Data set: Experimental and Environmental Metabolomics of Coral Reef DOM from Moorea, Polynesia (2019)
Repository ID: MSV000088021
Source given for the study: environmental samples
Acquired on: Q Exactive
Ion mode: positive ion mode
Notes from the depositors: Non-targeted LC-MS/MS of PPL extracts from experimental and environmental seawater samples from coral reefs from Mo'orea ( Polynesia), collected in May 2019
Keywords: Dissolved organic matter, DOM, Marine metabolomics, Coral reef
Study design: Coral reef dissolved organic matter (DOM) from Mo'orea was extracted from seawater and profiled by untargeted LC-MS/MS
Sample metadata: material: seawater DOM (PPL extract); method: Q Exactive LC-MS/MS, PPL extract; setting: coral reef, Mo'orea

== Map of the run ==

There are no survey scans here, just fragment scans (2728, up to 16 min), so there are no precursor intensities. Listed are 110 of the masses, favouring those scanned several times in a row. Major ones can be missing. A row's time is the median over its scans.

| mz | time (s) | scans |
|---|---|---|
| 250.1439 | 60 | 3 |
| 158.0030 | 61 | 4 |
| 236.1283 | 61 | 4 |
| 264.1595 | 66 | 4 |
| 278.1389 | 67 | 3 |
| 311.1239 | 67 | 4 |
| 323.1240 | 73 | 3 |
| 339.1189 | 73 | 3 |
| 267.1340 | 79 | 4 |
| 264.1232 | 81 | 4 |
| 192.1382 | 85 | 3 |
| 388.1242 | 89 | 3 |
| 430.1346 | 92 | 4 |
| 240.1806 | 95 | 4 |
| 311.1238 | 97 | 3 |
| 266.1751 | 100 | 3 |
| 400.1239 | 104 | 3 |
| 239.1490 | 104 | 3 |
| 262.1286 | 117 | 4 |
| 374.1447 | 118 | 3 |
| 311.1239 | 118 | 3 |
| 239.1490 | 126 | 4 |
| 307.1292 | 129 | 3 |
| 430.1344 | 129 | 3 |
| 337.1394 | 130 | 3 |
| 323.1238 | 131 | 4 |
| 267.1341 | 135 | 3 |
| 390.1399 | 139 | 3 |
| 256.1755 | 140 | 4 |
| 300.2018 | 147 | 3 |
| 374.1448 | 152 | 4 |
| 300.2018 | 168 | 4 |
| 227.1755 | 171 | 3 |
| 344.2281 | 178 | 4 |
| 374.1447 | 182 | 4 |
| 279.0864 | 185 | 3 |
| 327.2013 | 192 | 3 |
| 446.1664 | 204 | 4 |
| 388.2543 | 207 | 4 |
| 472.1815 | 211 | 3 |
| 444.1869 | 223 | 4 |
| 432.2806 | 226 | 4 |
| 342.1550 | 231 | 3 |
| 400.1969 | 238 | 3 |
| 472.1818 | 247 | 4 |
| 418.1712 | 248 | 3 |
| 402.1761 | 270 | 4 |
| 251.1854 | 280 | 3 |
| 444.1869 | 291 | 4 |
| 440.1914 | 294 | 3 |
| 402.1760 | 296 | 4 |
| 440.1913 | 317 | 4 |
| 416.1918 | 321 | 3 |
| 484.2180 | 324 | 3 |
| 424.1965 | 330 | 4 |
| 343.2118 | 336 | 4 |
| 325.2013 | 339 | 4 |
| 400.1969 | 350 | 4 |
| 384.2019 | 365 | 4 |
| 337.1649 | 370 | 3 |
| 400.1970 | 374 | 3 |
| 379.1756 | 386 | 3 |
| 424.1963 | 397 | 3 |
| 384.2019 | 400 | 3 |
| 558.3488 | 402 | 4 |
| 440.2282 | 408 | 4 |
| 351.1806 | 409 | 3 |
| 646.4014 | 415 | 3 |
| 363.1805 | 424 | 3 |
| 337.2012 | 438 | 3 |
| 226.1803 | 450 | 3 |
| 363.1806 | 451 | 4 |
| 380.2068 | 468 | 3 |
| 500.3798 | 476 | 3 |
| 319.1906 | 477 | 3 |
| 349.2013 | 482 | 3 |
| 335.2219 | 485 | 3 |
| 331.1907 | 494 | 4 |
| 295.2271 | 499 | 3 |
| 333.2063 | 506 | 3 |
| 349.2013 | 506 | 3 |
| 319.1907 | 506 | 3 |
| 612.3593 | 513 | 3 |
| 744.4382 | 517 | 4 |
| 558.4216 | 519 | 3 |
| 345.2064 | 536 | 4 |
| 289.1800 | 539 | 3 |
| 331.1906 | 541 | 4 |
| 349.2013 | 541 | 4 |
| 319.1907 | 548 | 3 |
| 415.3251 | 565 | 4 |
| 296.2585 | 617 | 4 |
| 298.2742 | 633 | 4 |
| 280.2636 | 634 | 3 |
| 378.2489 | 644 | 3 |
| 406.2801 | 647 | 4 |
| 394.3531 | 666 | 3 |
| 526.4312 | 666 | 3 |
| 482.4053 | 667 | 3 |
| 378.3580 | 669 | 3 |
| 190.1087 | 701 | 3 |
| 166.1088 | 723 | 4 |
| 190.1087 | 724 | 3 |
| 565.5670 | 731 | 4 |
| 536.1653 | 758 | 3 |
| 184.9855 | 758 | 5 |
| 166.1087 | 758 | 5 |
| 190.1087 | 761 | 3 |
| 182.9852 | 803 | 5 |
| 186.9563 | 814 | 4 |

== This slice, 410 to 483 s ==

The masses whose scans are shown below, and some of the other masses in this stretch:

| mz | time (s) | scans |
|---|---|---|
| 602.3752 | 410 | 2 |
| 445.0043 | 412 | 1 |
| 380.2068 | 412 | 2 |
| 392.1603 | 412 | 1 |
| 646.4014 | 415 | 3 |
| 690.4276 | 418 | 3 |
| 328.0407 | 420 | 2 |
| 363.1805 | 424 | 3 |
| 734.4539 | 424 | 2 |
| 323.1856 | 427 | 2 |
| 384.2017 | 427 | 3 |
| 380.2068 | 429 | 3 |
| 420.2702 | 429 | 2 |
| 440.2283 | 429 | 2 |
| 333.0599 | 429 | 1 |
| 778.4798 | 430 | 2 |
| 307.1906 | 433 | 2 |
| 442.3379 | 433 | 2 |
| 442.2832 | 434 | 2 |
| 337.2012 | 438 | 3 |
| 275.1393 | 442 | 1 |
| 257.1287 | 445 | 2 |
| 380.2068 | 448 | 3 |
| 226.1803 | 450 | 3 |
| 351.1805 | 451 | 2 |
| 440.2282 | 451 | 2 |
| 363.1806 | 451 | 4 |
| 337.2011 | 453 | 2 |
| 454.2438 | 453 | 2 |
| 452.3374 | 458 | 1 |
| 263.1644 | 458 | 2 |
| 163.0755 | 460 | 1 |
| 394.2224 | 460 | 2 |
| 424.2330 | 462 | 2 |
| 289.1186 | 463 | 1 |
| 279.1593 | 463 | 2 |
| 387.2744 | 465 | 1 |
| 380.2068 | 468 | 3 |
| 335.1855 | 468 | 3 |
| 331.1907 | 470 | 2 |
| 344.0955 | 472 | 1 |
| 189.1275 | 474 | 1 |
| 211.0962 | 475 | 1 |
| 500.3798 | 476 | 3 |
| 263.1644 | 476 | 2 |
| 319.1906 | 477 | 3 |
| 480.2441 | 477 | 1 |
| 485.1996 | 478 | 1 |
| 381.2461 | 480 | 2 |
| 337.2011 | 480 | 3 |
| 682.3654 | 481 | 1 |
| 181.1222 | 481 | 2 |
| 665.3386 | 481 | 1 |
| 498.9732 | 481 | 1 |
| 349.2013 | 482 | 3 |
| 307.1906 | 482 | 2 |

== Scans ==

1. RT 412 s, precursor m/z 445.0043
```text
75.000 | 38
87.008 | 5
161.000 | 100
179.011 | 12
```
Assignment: Formula candidates: C11H15N2O13P2+, score 0.20.

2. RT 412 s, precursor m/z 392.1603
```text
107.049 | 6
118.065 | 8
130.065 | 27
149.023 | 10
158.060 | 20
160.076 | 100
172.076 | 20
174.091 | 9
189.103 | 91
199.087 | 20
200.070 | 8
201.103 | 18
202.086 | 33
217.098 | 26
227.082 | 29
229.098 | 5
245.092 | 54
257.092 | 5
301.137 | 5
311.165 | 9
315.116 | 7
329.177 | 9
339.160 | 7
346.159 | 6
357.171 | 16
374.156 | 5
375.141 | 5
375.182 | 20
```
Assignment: Ion C22H22N3O4+, likely [M+H]+ of C22H21N3O4; structure open.
Peak assignments:
  107.049 = C7H7O+
  118.065 = C8H8N+
  130.065 = C9H8N+
  149.023 = C8H5O3+
  158.060 = C10H8NO+
  160.076 = C10H10NO+
  172.076 = C11H10NO+
  174.091 = C11H12NO+
  189.103 = C11H13N2O+
  199.087 = C12H11N2O+
  200.070 = C12H10NO2+
  201.103 = C12H13N2O+
  202.086 = C12H12NO2+
  217.098 = C12H13N2O2+
  227.082 = C13H11N2O2+
  229.098 = C13H13N2O2+
  245.092 = C13H13N2O3+
  257.092 = C14H13N2O3+
Candidates for C22H21N3O4 [M+H]+, with the chance of each:
  N#CCCOc1ccc(C2OC(c3c[nH]c4ccccc34)C(=O)NC2CO)cc1 0.23
  N#CCCOc1ccc(C(O)C2COC(c3c[nH]c4ccccc34)C(=O)N2)cc1 0.13
  none of these 0.64

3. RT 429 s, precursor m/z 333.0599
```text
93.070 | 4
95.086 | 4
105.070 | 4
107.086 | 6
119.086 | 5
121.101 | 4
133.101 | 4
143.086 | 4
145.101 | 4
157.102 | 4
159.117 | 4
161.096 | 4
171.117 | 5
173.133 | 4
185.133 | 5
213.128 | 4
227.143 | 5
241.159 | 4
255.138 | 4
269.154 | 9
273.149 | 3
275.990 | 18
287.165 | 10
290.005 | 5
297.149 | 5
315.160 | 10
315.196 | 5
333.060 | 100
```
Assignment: Small ions: 143.086 C11H11+, 121.101 C9H13+, 119.086 C9H11+, 107.086 C8H11+, 105.070 C8H9+, 95.086 C7H11+, 93.070 C7H9+.

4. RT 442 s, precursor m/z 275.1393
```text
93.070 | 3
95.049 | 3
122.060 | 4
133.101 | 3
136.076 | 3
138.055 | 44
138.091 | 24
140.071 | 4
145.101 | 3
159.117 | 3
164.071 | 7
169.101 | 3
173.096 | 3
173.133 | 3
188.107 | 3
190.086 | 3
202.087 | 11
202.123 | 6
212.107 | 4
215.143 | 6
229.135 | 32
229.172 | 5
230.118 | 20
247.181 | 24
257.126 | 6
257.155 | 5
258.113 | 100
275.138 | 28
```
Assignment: Ion C15H19N2O3+, likely [M+H]+ of C15H18N2O3; structure open.
Peak assignments:
  138.055 = C7H8NO2+
  138.091 = C8H12NO+
  140.071 = C7H10NO2+
  164.071 = C9H10NO2+
  202.087 = C12H12NO2+ (loss of C3H7NO)
  202.123 = C13H16NO+ (loss of C2H3NO2)
  230.118 = C14H16NO2+ (loss of CH3NO)
  258.113 = C15H16NO3+ (loss of NH3)
  275.138 = C15H19N2O3+ precursor

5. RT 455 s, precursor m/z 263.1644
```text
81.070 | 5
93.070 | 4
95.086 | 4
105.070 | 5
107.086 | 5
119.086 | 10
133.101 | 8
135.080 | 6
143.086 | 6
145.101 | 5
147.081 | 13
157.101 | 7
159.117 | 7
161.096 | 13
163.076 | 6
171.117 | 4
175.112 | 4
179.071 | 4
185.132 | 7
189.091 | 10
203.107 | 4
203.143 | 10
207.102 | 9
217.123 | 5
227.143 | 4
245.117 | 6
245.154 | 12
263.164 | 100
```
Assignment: Level 3: related to the [M+H-H2O]+ ion of artemisinin, CC1CCC2C(C)C(=O)OC3OC4(C)CCC1C32OO4, with +CH2 -O (-1.9793 Da). 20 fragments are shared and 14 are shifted. That gives C16H23O3+. The link is tentative.
Peak assignments:
  81.070 = C6H9+
  93.070 = C7H9+
  95.086 = C7H11+
  105.070 = C8H9+
  107.086 = C8H11+
  119.086 = C9H11+
  133.101 = C10H13+
  135.080 = C9H11O+
  143.086 = C11H11+
  145.101 = C11H13+
  147.081 = C10H11O+
  157.101 = C12H13+
  159.117 = C12H15+
  161.096 = C11H13O+
  171.117 = C13H15+ (loss of C3H8O3)
  175.112 = C12H15O+ (loss of C4H8O2)
  185.132 = C14H17+ (loss of C2H6O3)
  189.091 = C12H13O2+ (loss of C4H10O)
  203.143 = C14H19O+ (loss of C2H4O2)
  207.102 = C12H15O3+ (loss of C4H8)
  227.143 = C16H19O+ (loss of 2 H2O)
  245.154 = C16H21O2+ (loss of H2O)
  263.164 = C16H23O3+ precursor

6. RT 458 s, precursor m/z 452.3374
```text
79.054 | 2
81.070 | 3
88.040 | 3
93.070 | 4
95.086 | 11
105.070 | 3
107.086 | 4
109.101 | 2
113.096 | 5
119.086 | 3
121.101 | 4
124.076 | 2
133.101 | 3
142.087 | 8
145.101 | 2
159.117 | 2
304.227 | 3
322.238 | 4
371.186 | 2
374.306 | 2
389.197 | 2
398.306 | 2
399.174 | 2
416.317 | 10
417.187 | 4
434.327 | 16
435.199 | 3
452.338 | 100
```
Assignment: Ion formula C26H46NO5+; adduct and structure open.
Peak assignments:
  79.054 = C6H7+
  81.070 = C6H9+
  88.040 = C3H6NO2+
  93.070 = C7H9+
  95.086 = C7H11+
  105.070 = C8H9+
  107.086 = C8H11+
  109.101 = C8H13+
  113.096 = C7H13O+
  119.086 = C9H11+
  121.101 = C9H13+
  124.076 = C7H10NO+
  133.101 = C10H13+
  142.087 = C7H12NO2+
  145.101 = C11H13+
  159.117 = C12H15+
  304.227 = C19H30NO2+
  322.238 = C19H32NO3+
  374.306 = C24H40NO2+ (loss of C2H6O3)
  398.306 = C26H40NO2+ (loss of 3 H2O)
  416.317 = C26H42NO3+ (loss of 2 H2O)
  434.327 = C26H44NO4+ (loss of H2O)
  452.338 = C26H46NO5+ precursor

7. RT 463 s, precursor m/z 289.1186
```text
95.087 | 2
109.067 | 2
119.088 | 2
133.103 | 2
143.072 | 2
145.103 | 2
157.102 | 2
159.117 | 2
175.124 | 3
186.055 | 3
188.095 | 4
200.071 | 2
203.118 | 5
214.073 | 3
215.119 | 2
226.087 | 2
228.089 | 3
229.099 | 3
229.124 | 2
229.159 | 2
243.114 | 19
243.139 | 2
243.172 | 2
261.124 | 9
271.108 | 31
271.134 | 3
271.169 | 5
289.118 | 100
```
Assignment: Ion C15H17N2O4+, likely [M+H]+ of C15H16N2O4; structure open.
Peak assignments:
  157.102 = C12H13+
  159.117 = C12H15+
  186.055 = C11H8NO2+
  188.095 = C11H12N2O+•
  200.071 = C12H10NO2+ (loss of C3H7NO2)
  203.118 = C12H15N2O+ (loss of C3H2O3)
  226.087 = C14H12NO2+ (loss of CH5NO2)
  243.114 = C14H15N2O2+ (loss of CH2O2)
  261.124 = C14H17N2O3+ (loss of CO)
  271.108 = C15H15N2O3+ (loss of H2O)
  289.118 = C15H17N2O4+ precursor

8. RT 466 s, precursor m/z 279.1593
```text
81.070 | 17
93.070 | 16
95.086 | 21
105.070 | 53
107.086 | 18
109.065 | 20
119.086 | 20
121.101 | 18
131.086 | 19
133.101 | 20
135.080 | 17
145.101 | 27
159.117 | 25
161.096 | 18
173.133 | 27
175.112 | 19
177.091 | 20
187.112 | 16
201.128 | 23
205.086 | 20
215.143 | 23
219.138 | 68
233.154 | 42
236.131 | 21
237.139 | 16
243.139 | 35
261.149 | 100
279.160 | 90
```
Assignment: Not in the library, but it fragments like parthenolide (C=C1C(=O)OC2C1CCC(C)=CCCC1(C)OC21) offset by +30.0106 = +CH2O. (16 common, 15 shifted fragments) So [M+H]+ of C16H22O4. The formula is firmer than the structure.
Peak assignments:
  81.070 = C6H9+
  93.070 = C7H9+
  95.086 = C7H11+
  105.070 = C8H9+
  107.086 = C8H11+
  109.065 = C7H9O+
  119.086 = C9H11+
  121.101 = C9H13+
  131.086 = C10H11+
  133.101 = C10H13+
  135.080 = C9H11O+
  145.101 = C11H13+
  159.117 = C12H15+
  161.096 = C11H13O+
  175.112 = C12H15O+
  177.091 = C11H13O2+
  187.112 = C13H15O+ (loss of C3H8O3)
  201.128 = C14H17O+ (loss of C2H6O3)
  205.086 = C12H13O3+ (loss of C4H10O)
  215.143 = C15H19O+ (loss of CH2O2 + H2O)
  219.138 = C14H19O2+ (loss of C2H4O2)
  233.154 = C15H21O2+ (loss of CH2O2)
  243.139 = C16H19O2+ (loss of 2 H2O)
  261.149 = C16H21O3+ (loss of H2O)
  279.160 = C16H23O4+ precursor

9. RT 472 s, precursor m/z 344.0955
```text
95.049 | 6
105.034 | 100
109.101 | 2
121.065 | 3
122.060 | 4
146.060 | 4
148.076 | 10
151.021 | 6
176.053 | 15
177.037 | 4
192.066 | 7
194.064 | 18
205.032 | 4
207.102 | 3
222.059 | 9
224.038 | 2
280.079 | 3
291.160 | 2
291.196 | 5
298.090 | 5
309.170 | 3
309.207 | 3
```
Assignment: Ion C18H18NO4S+, likely [M+H]+ of C18H17NO4S; structure open.
Peak assignments:
  95.049 = C6H7O+
  105.034 = C7H5O+
  148.076 = C9H10NO+
  151.021 = C8H7OS+
  176.053 = C10H10NS+
  192.066 = C10H10NO3+
  194.064 = C10H12NOS+
  205.032 = C11H9O2S+
  222.059 = C11H12NO2S+
  298.090 = C17H16NO2S+ (loss of CH2O2)
Candidates for C18H17NO4S [M+H]+, with the chance of each:
  O=C(CSCC(NC(=O)c1ccccc1)C(=O)O)c1ccccc1 (in silico) 0.21
  none of these 0.79

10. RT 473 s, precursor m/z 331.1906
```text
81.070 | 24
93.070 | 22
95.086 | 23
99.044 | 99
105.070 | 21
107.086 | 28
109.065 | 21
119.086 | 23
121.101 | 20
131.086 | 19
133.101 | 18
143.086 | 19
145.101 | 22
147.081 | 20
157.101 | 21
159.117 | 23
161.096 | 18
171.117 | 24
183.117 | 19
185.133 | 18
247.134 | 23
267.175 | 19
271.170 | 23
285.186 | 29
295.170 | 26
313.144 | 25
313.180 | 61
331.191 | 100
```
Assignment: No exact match. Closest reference: Corticosterone, CC12CCC(=O)C=C1CCC1C2C(O)CC2(C)C(C(=O)CO)CCC12 ([M+H-H2O]+ 329.2111), shifted by +1.9793 (+O -CH2). 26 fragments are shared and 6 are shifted. That gives C20H27O4+. The link is tentative.
Peak assignments:
  81.070 = C6H9+
  93.070 = C7H9+
  95.086 = C7H11+
  99.044 = C5H7O2+
  105.070 = C8H9+
  107.086 = C8H11+
  109.065 = C7H9O+
  119.086 = C9H11+
  131.086 = C10H11+
  133.101 = C10H13+
  143.086 = C11H11+
  145.101 = C11H13+
  147.081 = C10H11O+
  157.101 = C12H13+
  159.117 = C12H15+
  161.096 = C11H13O+
  171.117 = C13H15+
  183.117 = C14H15+
  271.170 = C18H23O2+ (loss of C2H4O2)
  295.170 = C20H23O2+ (loss of 2 H2O)
  313.180 = C20H25O3+ (loss of H2O)
  331.191 = C20H27O4+ precursor

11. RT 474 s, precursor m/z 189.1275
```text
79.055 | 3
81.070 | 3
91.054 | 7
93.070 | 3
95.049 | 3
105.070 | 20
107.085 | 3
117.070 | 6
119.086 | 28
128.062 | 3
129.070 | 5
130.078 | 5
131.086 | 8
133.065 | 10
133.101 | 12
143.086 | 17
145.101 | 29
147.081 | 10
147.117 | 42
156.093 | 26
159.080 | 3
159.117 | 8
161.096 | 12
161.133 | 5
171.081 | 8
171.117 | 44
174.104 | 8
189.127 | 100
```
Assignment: Ion formula C13H17O+; adduct and structure open.
Peak assignments:
  79.055 = C6H7+
  81.070 = C6H9+
  91.054 = C7H7+ (loss of C6H10O)
  93.070 = C7H9+ (loss of C6H8O)
  95.049 = C6H7O+ (loss of C7H10)
  105.070 = C8H9+ (loss of C5H8O)
  107.085 = C8H11+ (loss of C5H6O)
  117.070 = C9H9+ (loss of C4H8O)
  119.086 = C9H11+ (loss of C4H6O)
  129.070 = C10H9+ (loss of C3H8O)
  130.078 = C10H10+•
  131.086 = C10H11+ (loss of C3H6O)
  133.065 = C9H9O+ (loss of C4H8)
  133.101 = C10H13+ (loss of C3H4O)
  143.086 = C11H11+ (loss of C2H6O)
  145.101 = C11H13+ (loss of C2H4O)
  147.081 = C10H11O+ (loss of C3H6)
  147.117 = C11H15+ (loss of C2H2O)
  156.093 = C12H12+•
  159.080 = C11H11O+ (loss of C2H6)
  159.117 = C12H15+ (loss of CH2O)
  161.096 = C11H13O+ (loss of C2H4)
  161.133 = C12H17+ (loss of CO)
  171.117 = C13H15+ (loss of H2O)
  174.104 = C12H14O+•
  189.127 = C13H17O+ precursor

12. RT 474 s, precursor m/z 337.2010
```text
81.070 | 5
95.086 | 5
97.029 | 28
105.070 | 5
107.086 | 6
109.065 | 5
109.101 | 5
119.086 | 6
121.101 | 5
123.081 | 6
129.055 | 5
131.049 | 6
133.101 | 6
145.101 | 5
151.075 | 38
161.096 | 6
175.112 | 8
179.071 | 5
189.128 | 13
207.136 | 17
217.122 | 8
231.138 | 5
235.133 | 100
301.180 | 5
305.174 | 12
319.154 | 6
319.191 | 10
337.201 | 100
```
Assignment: Ion formula C19H29O5+; adduct and structure open.
Peak assignments:
  81.070 = C6H9+
  95.086 = C7H11+
  97.029 = C5H5O2+
  105.070 = C8H9+
  107.086 = C8H11+
  109.065 = C7H9O+
  109.101 = C8H13+
  119.086 = C9H11+
  121.101 = C9H13+
  123.081 = C8H11O+
  129.055 = C6H9O3+
  131.049 = C9H7O+
  133.101 = C10H13+
  145.101 = C11H13+
  151.075 = C9H11O2+
  161.096 = C11H13O+
  175.112 = C12H15O+
  179.071 = C10H11O3+
  189.128 = C13H17O+
  217.122 = C14H17O2+
  231.138 = C15H19O2+
  235.133 = C14H19O3+
  301.180 = C19H25O3+ (loss of 2 H2O)
  305.174 = C18H25O4+ (loss of CH4O)
  319.191 = C19H27O4+ (loss of H2O)
  337.201 = C19H29O5+ precursor

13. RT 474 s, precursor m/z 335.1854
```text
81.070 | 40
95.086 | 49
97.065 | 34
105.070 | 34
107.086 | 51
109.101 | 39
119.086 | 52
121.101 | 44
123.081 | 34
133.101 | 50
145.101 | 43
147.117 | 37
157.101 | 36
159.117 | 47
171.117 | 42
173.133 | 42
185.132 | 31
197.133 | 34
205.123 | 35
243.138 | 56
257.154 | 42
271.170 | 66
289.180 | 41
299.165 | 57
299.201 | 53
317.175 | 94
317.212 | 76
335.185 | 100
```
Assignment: Ion formula C19H27O5+; adduct and structure open.
Peak assignments:
  81.070 = C6H9+
  95.086 = C7H11+
  97.065 = C6H9O+
  105.070 = C8H9+
  107.086 = C8H11+
  109.101 = C8H13+
  119.086 = C9H11+
  121.101 = C9H13+
  123.081 = C8H11O+
  133.101 = C10H13+
  145.101 = C11H13+
  147.117 = C11H15+
  157.101 = C12H13+
  159.117 = C12H15+
  171.117 = C13H15+
  173.133 = C13H17+
  185.132 = C14H17+
  197.133 = C15H17+
  205.123 = C13H17O2+
  243.138 = C16H19O2+ (loss of C3H8O3)
  257.154 = C17H21O2+ (loss of C2H6O3)
  271.170 = C18H23O2+ (loss of CH2O2 + H2O)
  289.180 = C18H25O3+ (loss of CH2O2)
  299.165 = C19H23O3+ (loss of 2 H2O)
  317.175 = C19H25O4+ (loss of H2O)
  335.185 = C19H27O5+ precursor

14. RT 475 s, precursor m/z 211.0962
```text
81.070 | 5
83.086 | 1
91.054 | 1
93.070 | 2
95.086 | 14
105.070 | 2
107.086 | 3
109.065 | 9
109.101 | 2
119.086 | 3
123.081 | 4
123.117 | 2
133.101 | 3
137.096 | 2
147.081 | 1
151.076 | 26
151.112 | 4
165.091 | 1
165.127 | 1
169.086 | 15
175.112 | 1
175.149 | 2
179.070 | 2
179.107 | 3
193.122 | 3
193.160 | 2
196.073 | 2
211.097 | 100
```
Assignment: Ion C11H15O4+, likely [M+H]+ of C11H14O4; structure open.
Peak assignments:
  81.070 = C6H9+
  83.086 = C6H11+
  91.054 = C7H7+
  93.070 = C7H9+
  95.086 = C7H11+
  105.070 = C8H9+
  107.086 = C8H11+
  109.065 = C7H9O+
  109.101 = C8H13+
  119.086 = C9H11+ (loss of C2H4O4)
  123.081 = C8H11O+ (loss of C3H4O3)
  123.117 = C9H15+ (loss of C2O4)
  133.101 = C10H13+ (loss of CH2O4)
  137.096 = C9H13O+ (loss of C2H2O3)
  147.081 = C10H11O+ (loss of CH2O2 + H2O)
  151.076 = C9H11O2+ (loss of C2H4O2)
  165.091 = C10H13O2+ (loss of CH2O2)
  169.086 = C9H13O3+ (loss of C2H2O)
  179.070 = C10H11O3+ (loss of CH4O)
  211.097 = C11H15O4+ precursor

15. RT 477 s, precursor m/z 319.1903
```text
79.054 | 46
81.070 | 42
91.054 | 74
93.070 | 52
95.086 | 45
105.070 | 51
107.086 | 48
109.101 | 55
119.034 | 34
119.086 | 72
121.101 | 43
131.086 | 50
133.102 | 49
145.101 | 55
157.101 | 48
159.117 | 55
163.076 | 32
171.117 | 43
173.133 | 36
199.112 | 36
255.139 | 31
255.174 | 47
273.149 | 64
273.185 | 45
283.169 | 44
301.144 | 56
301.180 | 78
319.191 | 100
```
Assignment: Ion formula C19H27O4+; adduct and structure open.
Peak assignments:
  79.054 = C6H7+
  81.070 = C6H9+
  91.054 = C7H7+
  93.070 = C7H9+
  95.086 = C7H11+
  105.070 = C8H9+
  107.086 = C8H11+
  109.101 = C8H13+
  119.034 = C4H7O4+
  119.086 = C9H11+
  121.101 = C9H13+
  131.086 = C10H11+
  133.102 = C10H13+
  145.101 = C11H13+
  157.101 = C12H13+
  159.117 = C12H15+
  163.076 = C10H11O2+
  171.117 = C13H15+
  173.133 = C13H17+
  199.112 = C14H15O+
  255.139 = C17H19O2+
  255.174 = C18H23O+ (loss of CH2O2 + H2O)
  273.149 = C17H21O3+ (loss of C2H6O)
  273.185 = C18H25O2+ (loss of CH2O2)
  283.169 = C19H23O2+ (loss of 2 H2O)
  301.180 = C19H25O3+ (loss of H2O)
  319.191 = C19H27O4+ precursor

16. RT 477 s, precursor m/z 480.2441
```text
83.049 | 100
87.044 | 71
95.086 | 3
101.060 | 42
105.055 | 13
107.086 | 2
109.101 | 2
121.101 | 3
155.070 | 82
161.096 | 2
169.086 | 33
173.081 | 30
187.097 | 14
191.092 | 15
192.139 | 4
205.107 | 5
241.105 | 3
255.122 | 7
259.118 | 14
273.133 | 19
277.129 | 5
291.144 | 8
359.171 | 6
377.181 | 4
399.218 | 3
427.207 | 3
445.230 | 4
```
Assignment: Ion C21H38NO11+, likely [M+NH4]+ of C21H34O11; structure open. Class: Carboxylic acids and derivatives.
Peak assignments:
  83.049 = C5H7O+
  87.044 = C4H7O2+
  101.060 = C5H9O2+
  105.055 = C4H9O3+
  155.070 = C8H11O3+
  169.086 = C9H13O3+
  173.081 = C8H13O4+
  187.097 = C9H15O4+
  191.092 = C8H15O5+
  205.107 = C9H17O5+
  259.118 = C12H19O6+
  273.133 = C13H21O6+
  277.129 = C12H21O7+
  291.144 = C13H23O7+
  359.171 = C17H27O8+

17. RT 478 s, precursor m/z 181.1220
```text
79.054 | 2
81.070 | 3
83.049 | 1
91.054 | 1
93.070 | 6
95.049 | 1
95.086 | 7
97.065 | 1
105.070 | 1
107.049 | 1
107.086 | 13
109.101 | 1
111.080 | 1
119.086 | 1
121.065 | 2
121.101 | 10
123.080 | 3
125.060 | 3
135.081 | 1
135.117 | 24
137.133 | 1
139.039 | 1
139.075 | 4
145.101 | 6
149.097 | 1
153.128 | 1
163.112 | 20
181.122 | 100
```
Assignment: Putatively Dihydroactinidiolide (C11H16O2, [M+H]+): CC1(C)CCCC2(C)OC(=O)C=C12. Compound class: Benzofurans.
Peak assignments:
  79.054 = C6H7+
  81.070 = C6H9+
  91.054 = C7H7+ (loss of C4H10O2)
  93.070 = C7H9+ (loss of C4H8O2)
  95.086 = C7H11+ (loss of C4H6O2)
  97.065 = C6H9O+ (loss of C5H8O)
  105.070 = C8H9+ (loss of C3H8O2)
  107.049 = C7H7O+ (loss of C4H10O)
  107.086 = C8H11+ (loss of C3H6O2)
  109.101 = C8H13+ (loss of C3H4O2)
  119.086 = C9H11+ (loss of C2H6O2)
  121.065 = C8H9O+ (loss of C3H8O)
  121.101 = C9H13+ (loss of C2H4O2)
  123.080 = C8H11O+ (loss of C3H6O)
  125.060 = C7H9O2+ (loss of C4H8)
  135.117 = C10H15+ (loss of CH2O2)
  137.133 = C10H17+ (loss of CO2)
  139.075 = C8H11O2+ (loss of C3H6)
  145.101 = C11H13+ (loss of 2 H2O)
  153.128 = C10H17O+ (loss of CO)
  163.112 = C11H15O+ (loss of H2O)
  181.122 = C11H17O2+ precursor

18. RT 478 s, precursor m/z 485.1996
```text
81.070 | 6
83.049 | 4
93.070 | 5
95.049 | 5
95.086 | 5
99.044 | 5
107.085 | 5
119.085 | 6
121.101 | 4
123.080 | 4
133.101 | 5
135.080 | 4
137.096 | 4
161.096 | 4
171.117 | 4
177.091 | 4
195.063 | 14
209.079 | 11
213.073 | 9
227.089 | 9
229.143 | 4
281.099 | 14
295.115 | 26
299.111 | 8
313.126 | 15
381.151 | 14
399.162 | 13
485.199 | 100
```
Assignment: Comes out with scan 16, and the two masses fit one molecule, C21H34O11, as [M+NH4]+ there and [M+Na]+ here. The ion is then C21H34NaO11+.
Peak assignments:
  81.070 = C6H9+
  83.049 = C5H7O+
  93.070 = C7H9+
  95.049 = C6H7O+
  95.086 = C7H11+
  99.044 = C5H7O2+
  107.085 = C8H11+
  119.085 = C9H11+
  121.101 = C9H13+
  123.080 = C8H11O+
  133.101 = C10H13+
  135.080 = C9H11O+
  137.096 = C9H13O+
  161.096 = C11H13O+
  171.117 = C13H15+
  177.091 = C11H13O2+
  195.063 = C8H12NaO4+
  209.079 = C9H14NaO4+
  213.073 = C8H14NaO5+
  227.089 = C9H16NaO5+
  229.143 = C12H21O4+
  281.099 = C12H18NaO6+
  295.115 = C13H20NaO6+
  299.111 = C12H20NaO7+
  313.126 = C13H22NaO7+
  381.151 = C17H26NaO8+
  399.162 = C17H28NaO9+ (loss of C4H6O2)
  485.199 = C21H34NaO11+ precursor
Candidates for C21H34O11 [M+Na]+, with the chance of each:
  COC(=O)CC(C)OC(=O)CC(C)OC(=O)CC(C)OC(=O)CC(C)OC(=O)CC(C)O (in silico) 0.13
  none of these 0.87

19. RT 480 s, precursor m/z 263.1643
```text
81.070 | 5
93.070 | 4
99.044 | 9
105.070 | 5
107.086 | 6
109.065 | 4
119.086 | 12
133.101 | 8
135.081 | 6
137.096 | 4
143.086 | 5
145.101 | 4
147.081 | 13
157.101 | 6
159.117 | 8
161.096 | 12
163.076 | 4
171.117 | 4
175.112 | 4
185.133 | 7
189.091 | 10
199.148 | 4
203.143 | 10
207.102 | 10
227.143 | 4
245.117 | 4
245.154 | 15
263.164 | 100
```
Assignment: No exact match. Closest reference: Damsin, C=C1C(=O)OC2C1CCC(C)C1CCC(=O)C12C ([M+H]+ 249.1485), shifted by +14.0157 (+CH2). 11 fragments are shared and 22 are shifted. Ion C16H23O3+, neutral C16H22O3. The link is tentative.
Peak assignments:
  81.070 = C6H9+
  93.070 = C7H9+
  105.070 = C8H9+
  107.086 = C8H11+
  109.065 = C7H9O+
  119.086 = C9H11+
  133.101 = C10H13+
  135.081 = C9H11O+
  137.096 = C9H13O+
  143.086 = C11H11+
  145.101 = C11H13+
  147.081 = C10H11O+
  157.101 = C12H13+
  159.117 = C12H15+
  161.096 = C11H13O+
  171.117 = C13H15+ (loss of C3H8O3)
  175.112 = C12H15O+ (loss of C4H8O2)
  185.133 = C14H17+ (loss of C2H6O3)
  189.091 = C12H13O2+ (loss of C4H10O)
  199.148 = C15H19+ (loss of CH2O2 + H2O)
  203.143 = C14H19O+ (loss of C2H4O2)
  227.143 = C16H19O+ (loss of 2 H2O)
  245.154 = C16H21O2+ (loss of H2O)
  263.164 = C16H23O3+ precursor

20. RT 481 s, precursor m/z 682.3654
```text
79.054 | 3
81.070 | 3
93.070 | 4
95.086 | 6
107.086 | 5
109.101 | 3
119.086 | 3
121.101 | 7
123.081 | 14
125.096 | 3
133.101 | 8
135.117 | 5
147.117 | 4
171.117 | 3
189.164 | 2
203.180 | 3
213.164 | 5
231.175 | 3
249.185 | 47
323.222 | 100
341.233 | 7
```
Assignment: Formula candidates: C31H56NO15+, score 0.79. If right, neutral C31H52O15, [M+NH4]+. Under C31H56NO15+: peaks explained: 341.233 C19H33O5+, 323.222 C19H31O4+, 249.185 C16H25O2+, 213.164 C16H21+, 135.117 C10H15+, 133.101 C10H13+, 123.081 C8H11O+, 121.101 C9H13+, 107.086 C8H11+, 95.086 C7H11+, 93.070 C7H9+.

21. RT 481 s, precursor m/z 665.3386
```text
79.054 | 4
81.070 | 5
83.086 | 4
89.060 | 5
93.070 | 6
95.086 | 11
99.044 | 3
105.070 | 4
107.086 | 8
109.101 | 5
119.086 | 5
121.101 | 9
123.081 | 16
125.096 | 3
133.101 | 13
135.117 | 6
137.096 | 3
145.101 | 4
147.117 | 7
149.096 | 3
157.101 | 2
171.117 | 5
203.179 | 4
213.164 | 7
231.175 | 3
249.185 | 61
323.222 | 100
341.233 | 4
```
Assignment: Ion formula probably C31H53O15+.
Peak assignments:
  79.054 = C6H7+
  81.070 = C6H9+
  89.060 = C4H9O2+
  93.070 = C7H9+
  95.086 = C7H11+
  105.070 = C8H9+
  107.086 = C8H11+
  109.101 = C8H13+
  119.086 = C9H11+
  121.101 = C9H13+
  123.081 = C8H11O+
  133.101 = C10H13+
  135.117 = C10H15+
  145.101 = C11H13+
  147.117 = C11H15+
  171.117 = C13H15+
  213.164 = C16H21+
  249.185 = C16H25O2+
  323.222 = C19H31O4+

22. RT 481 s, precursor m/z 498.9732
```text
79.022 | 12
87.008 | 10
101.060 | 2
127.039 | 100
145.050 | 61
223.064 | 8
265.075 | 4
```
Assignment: Small ions: 145.050 C6H9O4+, 127.039 C6H7O3+, 87.008 C3H3O3+.

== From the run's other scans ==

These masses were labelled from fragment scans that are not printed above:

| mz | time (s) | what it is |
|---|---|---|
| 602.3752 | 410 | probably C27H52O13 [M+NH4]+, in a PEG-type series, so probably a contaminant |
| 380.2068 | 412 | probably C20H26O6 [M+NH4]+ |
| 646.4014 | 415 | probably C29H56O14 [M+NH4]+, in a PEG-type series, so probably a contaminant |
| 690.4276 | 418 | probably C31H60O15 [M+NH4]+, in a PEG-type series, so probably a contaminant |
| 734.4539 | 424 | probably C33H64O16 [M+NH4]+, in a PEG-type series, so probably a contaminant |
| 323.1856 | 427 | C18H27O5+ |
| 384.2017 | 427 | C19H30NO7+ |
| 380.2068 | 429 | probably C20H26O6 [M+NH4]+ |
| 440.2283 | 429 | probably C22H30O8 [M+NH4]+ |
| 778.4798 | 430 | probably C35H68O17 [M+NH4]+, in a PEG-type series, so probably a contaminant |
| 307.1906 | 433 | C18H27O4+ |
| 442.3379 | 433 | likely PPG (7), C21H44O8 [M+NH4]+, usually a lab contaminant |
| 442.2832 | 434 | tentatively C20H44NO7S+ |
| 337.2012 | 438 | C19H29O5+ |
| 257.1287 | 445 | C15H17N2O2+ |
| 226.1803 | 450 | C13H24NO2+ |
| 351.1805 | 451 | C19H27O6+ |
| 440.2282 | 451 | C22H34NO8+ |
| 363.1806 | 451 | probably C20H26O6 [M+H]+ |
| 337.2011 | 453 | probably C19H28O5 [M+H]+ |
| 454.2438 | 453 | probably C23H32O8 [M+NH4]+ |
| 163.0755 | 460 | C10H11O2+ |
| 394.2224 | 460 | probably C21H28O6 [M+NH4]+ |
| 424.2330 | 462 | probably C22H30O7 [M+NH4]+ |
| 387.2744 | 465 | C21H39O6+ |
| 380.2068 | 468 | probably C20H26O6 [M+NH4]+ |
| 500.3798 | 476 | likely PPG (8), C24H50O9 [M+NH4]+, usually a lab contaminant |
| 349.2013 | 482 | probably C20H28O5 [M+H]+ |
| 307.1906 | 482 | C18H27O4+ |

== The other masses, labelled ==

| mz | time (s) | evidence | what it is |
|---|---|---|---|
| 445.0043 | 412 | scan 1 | not assigned |
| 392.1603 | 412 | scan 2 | probably C22H21N3O4 [M+H]+ |
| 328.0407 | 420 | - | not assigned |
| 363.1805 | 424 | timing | probably [M+H]+ of the molecule that gives 380.2068 (C20H26O6) |
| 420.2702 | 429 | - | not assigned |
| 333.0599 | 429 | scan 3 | not assigned |
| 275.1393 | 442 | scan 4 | probably C15H18N2O3 [M+H]+ |
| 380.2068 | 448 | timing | probably [M+NH4]+ of the molecule that gives 363.1806 (C20H26O6) |
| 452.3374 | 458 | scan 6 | C26H46NO5+ |
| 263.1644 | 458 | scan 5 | C16H23O3+ |
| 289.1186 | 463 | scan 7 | probably C15H16N2O4 [M+H]+ |
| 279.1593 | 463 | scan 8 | probably C16H22O4 [M+H]+ |
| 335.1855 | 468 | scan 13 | C19H27O5+ |
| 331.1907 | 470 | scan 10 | C20H27O4+ |
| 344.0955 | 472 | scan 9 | probably C18H17NO4S [M+H]+ |
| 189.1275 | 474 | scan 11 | C13H17O+ |
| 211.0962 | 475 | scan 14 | probably C11H14O4 [M+H]+ |
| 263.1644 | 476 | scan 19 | probably C16H22O3 [M+H]+ |
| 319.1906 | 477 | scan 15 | C19H27O4+ |
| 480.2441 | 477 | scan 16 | probably C21H34O11 [M+NH4]+ |
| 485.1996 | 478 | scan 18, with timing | probably [M+Na]+ of the molecule that gives 480.2441 (C21H34O11) |
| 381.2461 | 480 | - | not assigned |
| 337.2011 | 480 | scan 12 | C19H29O5+ |
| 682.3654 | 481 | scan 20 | not assigned |
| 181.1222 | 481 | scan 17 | putatively Dihydroactinidiolide, C11H16O2 [M+H]+ |
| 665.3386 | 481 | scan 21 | tentatively C31H53O15+ |
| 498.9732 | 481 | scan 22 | not assigned |

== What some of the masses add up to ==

- At 429 s, 2 masses probably come from one molecule, C20H26O6: 380.2068 [M+NH4]+ and 363.1805 [M+H]+.
- At 451 s, 2 masses probably come from one molecule, C20H26O6: 363.1806 [M+H]+ and 380.2068 [M+NH4]+.
- At 477 s, 2 masses probably come from one molecule, C21H34O11: 480.2441 [M+NH4]+ and 485.1996 [M+Na]+.